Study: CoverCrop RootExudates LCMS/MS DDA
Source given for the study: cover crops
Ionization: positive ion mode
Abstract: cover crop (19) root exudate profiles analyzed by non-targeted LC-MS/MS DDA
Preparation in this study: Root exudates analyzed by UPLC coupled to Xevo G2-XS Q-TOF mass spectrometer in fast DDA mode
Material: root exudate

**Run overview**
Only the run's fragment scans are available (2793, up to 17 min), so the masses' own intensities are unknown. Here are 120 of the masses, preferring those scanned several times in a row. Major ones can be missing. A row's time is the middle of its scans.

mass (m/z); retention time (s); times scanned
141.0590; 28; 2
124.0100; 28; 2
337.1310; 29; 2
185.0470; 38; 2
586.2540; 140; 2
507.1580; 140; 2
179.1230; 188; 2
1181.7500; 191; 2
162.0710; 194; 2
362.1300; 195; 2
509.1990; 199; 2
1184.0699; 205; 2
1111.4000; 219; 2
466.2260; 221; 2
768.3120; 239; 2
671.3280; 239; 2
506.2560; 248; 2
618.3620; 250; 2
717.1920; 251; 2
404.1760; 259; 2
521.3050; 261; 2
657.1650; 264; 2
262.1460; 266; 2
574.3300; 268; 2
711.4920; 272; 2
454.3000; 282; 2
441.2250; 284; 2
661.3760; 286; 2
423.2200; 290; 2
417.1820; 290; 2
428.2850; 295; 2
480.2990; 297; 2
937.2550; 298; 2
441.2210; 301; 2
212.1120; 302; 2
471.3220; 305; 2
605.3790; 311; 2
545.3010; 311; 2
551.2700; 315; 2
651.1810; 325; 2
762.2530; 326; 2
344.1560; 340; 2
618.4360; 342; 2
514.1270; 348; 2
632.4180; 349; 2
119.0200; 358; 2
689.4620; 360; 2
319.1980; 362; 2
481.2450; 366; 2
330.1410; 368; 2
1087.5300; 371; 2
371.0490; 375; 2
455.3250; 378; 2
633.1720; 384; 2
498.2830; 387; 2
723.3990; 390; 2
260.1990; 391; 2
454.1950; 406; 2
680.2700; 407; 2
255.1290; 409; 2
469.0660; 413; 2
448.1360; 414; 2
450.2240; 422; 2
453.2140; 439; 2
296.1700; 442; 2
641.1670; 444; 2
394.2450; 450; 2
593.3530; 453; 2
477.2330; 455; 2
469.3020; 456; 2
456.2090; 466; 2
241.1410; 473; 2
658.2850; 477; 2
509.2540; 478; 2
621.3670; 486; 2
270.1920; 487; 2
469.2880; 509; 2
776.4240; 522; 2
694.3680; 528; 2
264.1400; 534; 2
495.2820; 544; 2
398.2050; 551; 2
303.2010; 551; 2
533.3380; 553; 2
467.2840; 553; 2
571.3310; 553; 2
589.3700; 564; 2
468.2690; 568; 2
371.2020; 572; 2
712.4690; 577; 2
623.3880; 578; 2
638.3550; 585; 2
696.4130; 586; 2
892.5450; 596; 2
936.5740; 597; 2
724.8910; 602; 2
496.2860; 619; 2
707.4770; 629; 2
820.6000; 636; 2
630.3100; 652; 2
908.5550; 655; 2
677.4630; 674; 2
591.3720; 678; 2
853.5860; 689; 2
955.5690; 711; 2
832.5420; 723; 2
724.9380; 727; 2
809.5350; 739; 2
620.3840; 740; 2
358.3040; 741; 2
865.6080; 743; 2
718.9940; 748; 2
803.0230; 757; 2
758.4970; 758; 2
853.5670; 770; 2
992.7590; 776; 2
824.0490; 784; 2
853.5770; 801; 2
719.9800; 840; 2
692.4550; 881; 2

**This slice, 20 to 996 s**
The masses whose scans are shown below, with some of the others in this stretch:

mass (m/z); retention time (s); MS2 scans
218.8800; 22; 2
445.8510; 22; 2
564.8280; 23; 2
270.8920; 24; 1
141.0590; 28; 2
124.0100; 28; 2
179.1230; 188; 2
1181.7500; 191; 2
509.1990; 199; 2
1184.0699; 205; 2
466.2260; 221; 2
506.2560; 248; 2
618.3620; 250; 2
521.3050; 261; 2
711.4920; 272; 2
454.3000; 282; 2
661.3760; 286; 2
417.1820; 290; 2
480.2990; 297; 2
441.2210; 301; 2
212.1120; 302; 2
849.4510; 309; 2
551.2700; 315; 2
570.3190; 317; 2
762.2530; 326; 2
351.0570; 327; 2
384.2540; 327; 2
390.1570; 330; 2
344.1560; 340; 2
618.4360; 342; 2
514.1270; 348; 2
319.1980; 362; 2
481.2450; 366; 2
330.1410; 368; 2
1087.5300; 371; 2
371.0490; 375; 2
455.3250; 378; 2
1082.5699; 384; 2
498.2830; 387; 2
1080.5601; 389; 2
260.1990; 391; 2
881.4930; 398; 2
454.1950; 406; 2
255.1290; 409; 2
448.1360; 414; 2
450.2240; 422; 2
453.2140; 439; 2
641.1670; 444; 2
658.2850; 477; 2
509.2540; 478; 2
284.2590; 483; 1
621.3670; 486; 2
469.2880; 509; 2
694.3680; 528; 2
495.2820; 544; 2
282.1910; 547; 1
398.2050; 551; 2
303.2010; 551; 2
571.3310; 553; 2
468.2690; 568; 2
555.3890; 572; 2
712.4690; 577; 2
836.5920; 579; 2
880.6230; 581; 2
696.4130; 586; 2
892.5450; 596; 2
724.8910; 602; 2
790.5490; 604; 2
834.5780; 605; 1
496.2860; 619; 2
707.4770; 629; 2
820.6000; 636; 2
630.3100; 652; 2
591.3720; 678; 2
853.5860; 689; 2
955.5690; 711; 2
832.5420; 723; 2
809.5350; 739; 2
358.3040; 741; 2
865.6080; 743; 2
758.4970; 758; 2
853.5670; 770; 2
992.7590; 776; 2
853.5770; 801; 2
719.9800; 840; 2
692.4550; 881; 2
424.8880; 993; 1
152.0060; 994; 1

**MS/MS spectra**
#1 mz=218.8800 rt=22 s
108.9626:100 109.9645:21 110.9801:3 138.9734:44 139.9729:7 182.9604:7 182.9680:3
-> Reads as inorganic or metal-containing ion. Confidence 0.80.

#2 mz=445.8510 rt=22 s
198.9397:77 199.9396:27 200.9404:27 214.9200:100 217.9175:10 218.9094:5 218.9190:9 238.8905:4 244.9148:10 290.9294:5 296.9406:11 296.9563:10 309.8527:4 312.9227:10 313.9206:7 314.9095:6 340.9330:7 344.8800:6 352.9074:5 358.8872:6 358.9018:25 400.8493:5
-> Reads as inorganic or metal-containing ion. Confidence 0.65.

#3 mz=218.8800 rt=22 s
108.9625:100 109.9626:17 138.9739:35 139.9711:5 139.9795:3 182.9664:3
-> Reads as inorganic or metal-containing ion. Confidence 0.80.

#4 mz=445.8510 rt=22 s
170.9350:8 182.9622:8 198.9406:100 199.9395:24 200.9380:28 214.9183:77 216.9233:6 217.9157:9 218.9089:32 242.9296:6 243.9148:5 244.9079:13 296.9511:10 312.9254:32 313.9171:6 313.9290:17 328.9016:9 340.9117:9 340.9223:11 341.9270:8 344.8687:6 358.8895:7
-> Reads as inorganic or metal-containing ion. Confidence 0.65.

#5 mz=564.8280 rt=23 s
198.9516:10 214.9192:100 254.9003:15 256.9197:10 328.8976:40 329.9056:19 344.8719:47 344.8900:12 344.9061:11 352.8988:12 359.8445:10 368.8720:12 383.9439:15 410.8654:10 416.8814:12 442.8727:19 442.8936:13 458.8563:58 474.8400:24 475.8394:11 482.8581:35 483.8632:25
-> Reads as inorganic or metal-containing ion. Confidence 0.65.

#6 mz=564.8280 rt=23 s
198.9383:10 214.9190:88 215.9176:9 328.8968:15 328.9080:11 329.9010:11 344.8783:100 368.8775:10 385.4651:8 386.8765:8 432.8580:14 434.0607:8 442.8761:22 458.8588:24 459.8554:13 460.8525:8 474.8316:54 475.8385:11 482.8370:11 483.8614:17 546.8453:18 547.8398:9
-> Reads as inorganic or metal-containing ion. Confidence 0.65.

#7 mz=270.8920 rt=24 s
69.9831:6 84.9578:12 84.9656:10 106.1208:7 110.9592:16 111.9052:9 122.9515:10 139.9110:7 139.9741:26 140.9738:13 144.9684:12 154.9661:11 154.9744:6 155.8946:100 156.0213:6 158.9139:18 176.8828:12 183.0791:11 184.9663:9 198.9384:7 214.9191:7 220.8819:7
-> Reads as inorganic or metal-containing ion. Confidence 0.65.

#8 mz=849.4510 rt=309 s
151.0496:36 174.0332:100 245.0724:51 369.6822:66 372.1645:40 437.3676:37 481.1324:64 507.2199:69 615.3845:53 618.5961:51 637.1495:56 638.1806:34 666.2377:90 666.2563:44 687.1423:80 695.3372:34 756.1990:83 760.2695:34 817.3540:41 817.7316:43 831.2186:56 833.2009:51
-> Tentative composition C36H74KO19+. Another ion of the same compound would help confirm this.

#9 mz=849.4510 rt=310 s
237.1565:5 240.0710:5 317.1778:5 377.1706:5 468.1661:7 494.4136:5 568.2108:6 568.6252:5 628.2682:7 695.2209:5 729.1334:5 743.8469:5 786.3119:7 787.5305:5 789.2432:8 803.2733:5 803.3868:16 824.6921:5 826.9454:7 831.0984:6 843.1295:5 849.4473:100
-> Tentative composition C36H74KO19+. Another ion of the same compound would help confirm this.

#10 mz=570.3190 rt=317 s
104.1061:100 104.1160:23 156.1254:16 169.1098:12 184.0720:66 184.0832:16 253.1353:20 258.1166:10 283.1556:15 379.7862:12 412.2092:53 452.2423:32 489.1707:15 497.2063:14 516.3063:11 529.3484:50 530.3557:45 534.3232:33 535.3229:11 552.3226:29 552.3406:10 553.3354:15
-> Ion C29H49NO8P+, likely [M+H]+ of C29H48NO8P; structure open. Confidence 0.84. Class: Glycerophospholipids. A better scan would help confirm this.
Fragment ions:
  104.1061 C5H14NO+
  184.0720 C5H15NO4P+
  283.1556 C15H23O5+
  412.2092 C17H35NO8P+
  516.3063 C26H47NO7P+ loss of C3H2O

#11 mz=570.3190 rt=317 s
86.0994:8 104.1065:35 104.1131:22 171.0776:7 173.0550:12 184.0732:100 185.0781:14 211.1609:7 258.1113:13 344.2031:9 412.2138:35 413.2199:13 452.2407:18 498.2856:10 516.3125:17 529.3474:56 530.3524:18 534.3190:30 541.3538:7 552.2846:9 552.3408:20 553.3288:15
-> Tentative composition C29H49NO8P+.

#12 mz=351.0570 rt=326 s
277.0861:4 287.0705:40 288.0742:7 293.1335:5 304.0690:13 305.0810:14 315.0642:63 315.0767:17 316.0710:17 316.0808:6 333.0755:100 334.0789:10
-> Reads as metal adduct ion. Confidence 0.56.

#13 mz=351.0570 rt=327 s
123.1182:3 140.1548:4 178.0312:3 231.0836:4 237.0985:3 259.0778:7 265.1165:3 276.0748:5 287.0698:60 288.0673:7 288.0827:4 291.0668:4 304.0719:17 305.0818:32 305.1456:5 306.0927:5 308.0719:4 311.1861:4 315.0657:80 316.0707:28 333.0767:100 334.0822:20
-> Reads as metal adduct ion. Confidence 0.56.

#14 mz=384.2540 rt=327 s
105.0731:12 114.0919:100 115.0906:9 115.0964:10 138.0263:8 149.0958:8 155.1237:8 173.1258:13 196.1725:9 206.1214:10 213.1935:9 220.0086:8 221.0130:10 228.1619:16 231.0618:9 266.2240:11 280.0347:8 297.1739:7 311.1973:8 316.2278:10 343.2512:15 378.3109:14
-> Tentative composition C24H34NO3+. Confidence 0.60.
Fragment ions:
  114.0919 C6H12NO+
  149.0958 C10H13O+
  316.2278 C20H30NO2+ loss of C4H4O

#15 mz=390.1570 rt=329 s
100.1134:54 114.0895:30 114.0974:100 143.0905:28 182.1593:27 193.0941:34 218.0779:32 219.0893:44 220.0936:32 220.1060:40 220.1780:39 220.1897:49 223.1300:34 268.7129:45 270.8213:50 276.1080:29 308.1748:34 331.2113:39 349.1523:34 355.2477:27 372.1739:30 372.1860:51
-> Tentative composition C20H24NO7+.

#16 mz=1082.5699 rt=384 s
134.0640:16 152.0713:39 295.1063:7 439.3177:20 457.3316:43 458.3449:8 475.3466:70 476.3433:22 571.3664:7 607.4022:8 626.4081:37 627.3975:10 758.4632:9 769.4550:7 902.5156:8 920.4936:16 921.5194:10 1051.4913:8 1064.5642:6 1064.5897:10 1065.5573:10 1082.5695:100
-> Tentative composition C51H88NO23+. Confidence 0.58.
Fragment ions:
  152.0713 C8H10NO2+
  439.3177 C29H43O3+
  457.3316 C29H45O4+
  607.4022 C31H59O11+
  626.4081 C30H60NO12+
  627.3975 C30H59O13+
  758.4632 C39H68NO13+
  769.4550 C37H69O16+
  1064.5642 C51H86NO22+ loss of H2O
  1065.5573 C51H85O23+ loss of NH3
  1082.5695 C51H88NO23+ precursor

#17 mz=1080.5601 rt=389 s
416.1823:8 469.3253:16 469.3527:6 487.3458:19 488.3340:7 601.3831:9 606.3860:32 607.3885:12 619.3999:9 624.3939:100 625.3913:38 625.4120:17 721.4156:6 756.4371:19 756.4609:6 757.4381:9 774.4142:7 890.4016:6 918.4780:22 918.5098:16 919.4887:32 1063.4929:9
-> Tentative composition C51H86NO23+. Confidence 0.60.
Fragment ions:
  469.3527 C27H49O6+
  601.3831 C28H57O13+
  606.3860 C30H56NO11+
  619.3999 C32H59O11+
  624.3939 C30H58NO12+
  625.3913 C34H57O10+
  756.4371 C35H66NO16+
  774.4142 C34H64NO18+
  890.4016 C41H64NO20+
  919.4887 C45H75O19+

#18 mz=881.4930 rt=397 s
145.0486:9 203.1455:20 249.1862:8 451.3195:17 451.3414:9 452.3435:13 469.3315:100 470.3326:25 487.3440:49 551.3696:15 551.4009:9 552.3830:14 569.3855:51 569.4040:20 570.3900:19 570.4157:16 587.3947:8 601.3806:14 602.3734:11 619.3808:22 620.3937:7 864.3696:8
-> Tentative composition C46H73O16+. Confidence 0.60.
Fragment ions:
  145.0486 C6H9O4+
  249.1862 C16H25O2+
  451.3195 C30H43O3+
  451.3414 C27H47O5+
  469.3315 C30H45O4+
  487.3440 C30H47O5+
  551.3696 C35H51O5+
  569.4040 C32H57O8+
  601.3806 C28H57O13+
  619.3808 C35H55O9+

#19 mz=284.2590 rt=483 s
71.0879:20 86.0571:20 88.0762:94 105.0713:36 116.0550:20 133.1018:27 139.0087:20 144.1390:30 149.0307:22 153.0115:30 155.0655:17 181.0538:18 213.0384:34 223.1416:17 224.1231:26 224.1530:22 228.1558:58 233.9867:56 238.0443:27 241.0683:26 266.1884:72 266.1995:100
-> Tentative composition C17H34NO2+.

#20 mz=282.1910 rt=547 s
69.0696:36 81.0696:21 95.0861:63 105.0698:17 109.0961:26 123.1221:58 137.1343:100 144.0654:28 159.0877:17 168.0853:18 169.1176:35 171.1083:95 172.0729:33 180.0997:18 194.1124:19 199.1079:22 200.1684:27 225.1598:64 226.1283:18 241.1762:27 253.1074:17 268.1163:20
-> Tentative composition C12H28NO6+. This spectrum alone may not be enough to confirm it.

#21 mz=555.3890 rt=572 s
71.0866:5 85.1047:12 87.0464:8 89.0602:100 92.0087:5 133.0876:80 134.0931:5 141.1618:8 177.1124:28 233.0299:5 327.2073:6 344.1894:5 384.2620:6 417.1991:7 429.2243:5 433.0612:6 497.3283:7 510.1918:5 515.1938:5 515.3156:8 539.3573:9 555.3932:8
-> Tentative composition C31H55O8+. Confidence 0.60.
Ranked candidates for C31H56O9 [M+H-H2O]+:
  CCCCCCCCCc1ccc(OCCOCCOCCOCCOCCOCCOCCOCCO)cc1 19%
  something else 81%
Fragment ions:
  71.0866 C5H11+
  233.0299 C8H9O8+
  539.3573 C30H51O8+ loss of CH4
  555.3932 C31H55O8+ precursor

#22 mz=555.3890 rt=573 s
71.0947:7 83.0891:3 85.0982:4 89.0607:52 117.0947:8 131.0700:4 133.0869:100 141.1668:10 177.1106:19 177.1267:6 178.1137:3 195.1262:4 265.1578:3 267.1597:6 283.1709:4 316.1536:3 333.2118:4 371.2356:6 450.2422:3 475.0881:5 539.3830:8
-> Tentative composition C31H55O8+. Confidence 0.71.
Ranked candidates for C31H56O9 [M+H-H2O]+:
  CCCCCCCCCc1ccc(OCCOCCOCCOCCOCCOCCOCCOCCO)cc1 14%
  something else 86%
Fragment ions:
  131.0700 C6H11O3+
  177.1267 C12H17O+
  267.1597 C15H23O4+

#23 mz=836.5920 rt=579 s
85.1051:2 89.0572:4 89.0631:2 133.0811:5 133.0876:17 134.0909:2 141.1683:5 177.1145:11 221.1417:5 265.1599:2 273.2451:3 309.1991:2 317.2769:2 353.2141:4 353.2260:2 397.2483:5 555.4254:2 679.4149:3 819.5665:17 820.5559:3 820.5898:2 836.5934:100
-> Tentative composition C40H86NO16+. Confidence 0.58.
Fragment ions:
  265.1599 C19H21O+
  353.2260 C27H29+
  679.4149 C30H63O16+
  819.5665 C40H83O16+ loss of NH3
  820.5559 C39H82NO16+ loss of CH4
  836.5934 C40H86NO16+ precursor

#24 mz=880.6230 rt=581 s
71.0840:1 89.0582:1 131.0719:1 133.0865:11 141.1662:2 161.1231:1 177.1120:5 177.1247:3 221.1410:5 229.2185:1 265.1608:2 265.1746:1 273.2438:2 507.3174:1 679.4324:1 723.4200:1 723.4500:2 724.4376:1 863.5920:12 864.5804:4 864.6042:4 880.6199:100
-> Tentative composition C42H90NO17+. Confidence 0.58.
Fragment ions:
  71.0840 C5H11+
  89.0582 C4H9O2+
  133.0865 C6H13O3+
  177.1120 C8H17O4+
  229.2185 C14H29O2+
  265.1608 C19H21O+
  273.2438 C16H33O3+
  724.4376 C31H66NO17+
  863.5920 C42H87O17+ loss of NH3
  864.5804 C41H86NO17+ loss of CH4
  880.6199 C42H90NO17+ precursor

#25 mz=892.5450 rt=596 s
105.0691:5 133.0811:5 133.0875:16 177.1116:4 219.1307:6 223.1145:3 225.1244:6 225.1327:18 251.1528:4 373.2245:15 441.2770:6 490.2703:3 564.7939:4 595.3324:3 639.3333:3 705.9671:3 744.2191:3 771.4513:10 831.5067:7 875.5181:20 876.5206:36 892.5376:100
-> Tentative composition C48H78NO14+. Another ion of the same compound would help confirm this. Confidence 0.70.
Fragment ions:
  105.0691 C8H9+
  225.1327 C9H21O6+
  441.2770 C31H37O2+
  595.3324 C28H51O13+
  639.3333 C33H51O12+
  771.4513 C40H67O14+
  875.5181 C48H75O14+ loss of NH3
  892.5376 C48H78NO14+ precursor

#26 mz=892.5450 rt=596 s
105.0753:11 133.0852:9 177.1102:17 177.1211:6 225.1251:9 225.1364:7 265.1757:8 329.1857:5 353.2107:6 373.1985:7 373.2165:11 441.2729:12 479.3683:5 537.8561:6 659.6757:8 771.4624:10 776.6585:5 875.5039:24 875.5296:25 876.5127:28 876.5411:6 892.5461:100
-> Tentative composition C48H78NO14+. Another ion of the same compound would help confirm this.

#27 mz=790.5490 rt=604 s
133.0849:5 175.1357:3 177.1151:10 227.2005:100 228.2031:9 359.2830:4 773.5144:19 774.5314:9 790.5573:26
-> Tentatively CCCCCCCCCCCC(=O)OCCOCCOCCOCCOCCOCCOCCOCCOCCOCCOCCOCCOCCO or a related isomer (C38H76O15, [M+NH4]+). A better scan would help confirm this. Confidence 0.69.
Fragment ions:
  133.0849 C6H13O3+
  227.2005 C14H27O2+
  790.5573 C38H80NO15+ precursor

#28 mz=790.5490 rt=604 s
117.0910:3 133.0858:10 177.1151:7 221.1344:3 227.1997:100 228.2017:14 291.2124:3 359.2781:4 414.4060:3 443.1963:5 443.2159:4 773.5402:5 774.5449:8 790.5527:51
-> Tentatively CCCCCCCCCCCC(=O)OCCOCCOCCOCCOCCOCCOCCOCCOCCOCCOCCOCCOCCO or a related isomer (C38H76O15, [M+NH4]+). Confidence 0.69. Class: Fatty Acyls.
Fragment ions:
  133.0858 C6H13O3+
  227.1997 C14H27O2+
  359.2781 C20H39O5+
  790.5527 C38H80NO15+ precursor

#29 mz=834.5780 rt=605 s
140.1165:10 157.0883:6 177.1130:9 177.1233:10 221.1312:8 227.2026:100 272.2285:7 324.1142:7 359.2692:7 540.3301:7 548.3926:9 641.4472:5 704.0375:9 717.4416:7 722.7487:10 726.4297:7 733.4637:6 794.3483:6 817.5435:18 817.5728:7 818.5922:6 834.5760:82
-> Tentatively CCCCCCCCCCCC(=O)OCCOCCOCCOCCOCCOCCOCCOCCOCCOCCOCCOCCOCCOCCO or a related isomer (C40H80O16, [M+NH4]+). A better scan would help confirm this. Confidence 0.69.
Fragment ions:
  177.1130 C8H17O4+
  221.1312 C17H17+
  227.2026 C14H27O2+
  641.4472 C32H65O12+
  733.4637 C34H69O16+
  834.5760 C40H84NO16+ precursor

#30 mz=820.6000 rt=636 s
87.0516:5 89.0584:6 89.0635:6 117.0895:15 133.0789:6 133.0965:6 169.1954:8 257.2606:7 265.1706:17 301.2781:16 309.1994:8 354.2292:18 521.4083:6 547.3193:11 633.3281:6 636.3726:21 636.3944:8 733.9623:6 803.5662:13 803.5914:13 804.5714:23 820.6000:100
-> Tentative composition C40H86NO15+. A better scan would help confirm this.

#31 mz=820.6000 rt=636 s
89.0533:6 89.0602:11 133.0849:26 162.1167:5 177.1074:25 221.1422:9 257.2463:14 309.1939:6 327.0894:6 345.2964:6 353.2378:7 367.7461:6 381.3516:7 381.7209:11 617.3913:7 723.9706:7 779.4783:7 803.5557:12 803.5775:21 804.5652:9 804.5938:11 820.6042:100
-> Tentative composition C40H86NO15+.

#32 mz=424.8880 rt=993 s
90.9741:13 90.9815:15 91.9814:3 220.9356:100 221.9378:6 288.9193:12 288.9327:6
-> Reads as inorganic or metal-containing ion. Confidence 0.65.

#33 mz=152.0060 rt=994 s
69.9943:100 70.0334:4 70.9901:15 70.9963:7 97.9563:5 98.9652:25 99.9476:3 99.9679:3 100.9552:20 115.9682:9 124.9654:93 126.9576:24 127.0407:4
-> Reads as inorganic or metal-containing ion. Confidence 0.65.

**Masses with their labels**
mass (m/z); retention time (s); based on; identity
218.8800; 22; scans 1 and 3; probably an inorganic or metal-containing ion
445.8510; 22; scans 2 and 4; probably an inorganic or metal-containing ion
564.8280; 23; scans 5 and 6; probably an inorganic or metal-containing ion
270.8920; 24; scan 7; probably an inorganic or metal-containing ion
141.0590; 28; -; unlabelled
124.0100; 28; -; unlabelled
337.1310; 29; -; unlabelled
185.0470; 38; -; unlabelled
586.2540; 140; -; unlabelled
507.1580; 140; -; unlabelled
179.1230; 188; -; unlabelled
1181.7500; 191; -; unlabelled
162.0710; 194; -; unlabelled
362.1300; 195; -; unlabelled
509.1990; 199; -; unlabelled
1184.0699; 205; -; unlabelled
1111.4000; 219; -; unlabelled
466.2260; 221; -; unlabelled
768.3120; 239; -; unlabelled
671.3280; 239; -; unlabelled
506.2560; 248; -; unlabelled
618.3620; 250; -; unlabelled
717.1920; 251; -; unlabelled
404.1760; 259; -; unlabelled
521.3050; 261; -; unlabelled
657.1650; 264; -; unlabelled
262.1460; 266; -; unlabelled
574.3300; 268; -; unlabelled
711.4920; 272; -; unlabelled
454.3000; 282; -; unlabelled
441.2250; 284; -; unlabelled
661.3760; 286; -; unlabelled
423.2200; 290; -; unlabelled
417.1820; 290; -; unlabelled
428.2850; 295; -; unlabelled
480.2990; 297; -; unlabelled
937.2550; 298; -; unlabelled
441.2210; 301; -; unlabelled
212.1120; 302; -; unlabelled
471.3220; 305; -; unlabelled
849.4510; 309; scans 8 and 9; tentatively C36H74KO19+
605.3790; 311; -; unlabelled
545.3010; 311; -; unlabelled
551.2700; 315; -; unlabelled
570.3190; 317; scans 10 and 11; probably C29H48NO8P [M+H]+
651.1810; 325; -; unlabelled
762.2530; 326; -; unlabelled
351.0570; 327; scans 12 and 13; probably a metal adduct ion
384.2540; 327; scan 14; tentatively C24H34NO3+
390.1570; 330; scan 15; tentatively C20H24NO7+
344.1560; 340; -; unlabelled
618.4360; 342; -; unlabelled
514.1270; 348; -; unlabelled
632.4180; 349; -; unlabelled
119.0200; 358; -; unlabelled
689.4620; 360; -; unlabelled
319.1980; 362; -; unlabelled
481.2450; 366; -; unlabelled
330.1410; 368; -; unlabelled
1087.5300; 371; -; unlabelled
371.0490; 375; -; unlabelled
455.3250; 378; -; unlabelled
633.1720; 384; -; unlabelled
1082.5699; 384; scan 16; tentatively C51H88NO23+
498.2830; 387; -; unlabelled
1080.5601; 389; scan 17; tentatively C51H86NO23+
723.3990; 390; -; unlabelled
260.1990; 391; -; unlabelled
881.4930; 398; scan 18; tentatively C46H73O16+
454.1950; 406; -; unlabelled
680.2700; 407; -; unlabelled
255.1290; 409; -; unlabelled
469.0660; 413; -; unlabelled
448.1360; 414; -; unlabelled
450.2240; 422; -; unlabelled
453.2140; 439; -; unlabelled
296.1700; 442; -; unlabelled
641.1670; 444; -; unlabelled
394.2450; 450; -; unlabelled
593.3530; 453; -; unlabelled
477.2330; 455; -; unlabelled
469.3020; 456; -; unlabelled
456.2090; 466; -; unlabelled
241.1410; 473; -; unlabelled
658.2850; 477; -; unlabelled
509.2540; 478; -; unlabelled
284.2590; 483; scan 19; tentatively C17H34NO2+
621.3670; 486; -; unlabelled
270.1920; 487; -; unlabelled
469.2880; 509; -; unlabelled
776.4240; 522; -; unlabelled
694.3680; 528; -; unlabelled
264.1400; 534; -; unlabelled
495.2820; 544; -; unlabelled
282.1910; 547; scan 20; tentatively C12H28NO6+
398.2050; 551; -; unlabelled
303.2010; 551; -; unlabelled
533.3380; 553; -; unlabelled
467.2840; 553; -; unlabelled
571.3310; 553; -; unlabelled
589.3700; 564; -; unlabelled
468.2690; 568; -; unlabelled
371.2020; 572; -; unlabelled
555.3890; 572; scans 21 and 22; tentatively C31H55O8+
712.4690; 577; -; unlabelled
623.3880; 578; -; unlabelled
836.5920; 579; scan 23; tentatively C40H86NO16+
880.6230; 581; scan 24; tentatively C42H90NO17+
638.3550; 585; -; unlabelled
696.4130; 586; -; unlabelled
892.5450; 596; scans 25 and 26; tentatively C48H78NO14+, in a PEG-type series, so probably a contaminant
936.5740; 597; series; likely an ethoxylated polymer, in a series with steps of C2H4O
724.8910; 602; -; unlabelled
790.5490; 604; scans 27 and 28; tentatively CCCCCCCCCCCC(=O)OCCOCCOCCOCCOCCOCCOCCOCCOCCOCCOCCOCCOCCO or an isomer, C38H76O15 [M+NH4]+, usually a lab contaminant
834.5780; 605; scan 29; tentatively CCCCCCCCCCCC(=O)OCCOCCOCCOCCOCCOCCOCCOCCOCCOCCOCCOCCOCCOCCO or an isomer, C40H80O16 [M+NH4]+, usually a lab contaminant
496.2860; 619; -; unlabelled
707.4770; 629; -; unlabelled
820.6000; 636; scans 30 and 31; tentatively C40H86NO15+
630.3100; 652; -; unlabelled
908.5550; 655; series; likely an ethoxylated polymer, in a series with steps of C2H4O
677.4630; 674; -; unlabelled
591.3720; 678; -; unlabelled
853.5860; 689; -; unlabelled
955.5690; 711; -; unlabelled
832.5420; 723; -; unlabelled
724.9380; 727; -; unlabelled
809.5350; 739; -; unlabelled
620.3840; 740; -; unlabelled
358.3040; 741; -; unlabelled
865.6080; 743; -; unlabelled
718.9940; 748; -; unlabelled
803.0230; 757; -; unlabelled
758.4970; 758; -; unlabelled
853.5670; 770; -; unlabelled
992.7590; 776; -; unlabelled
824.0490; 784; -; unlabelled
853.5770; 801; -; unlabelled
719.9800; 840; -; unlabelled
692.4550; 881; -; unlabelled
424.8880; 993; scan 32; probably an inorganic or metal-containing ion
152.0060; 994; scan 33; probably an inorganic or metal-containing ion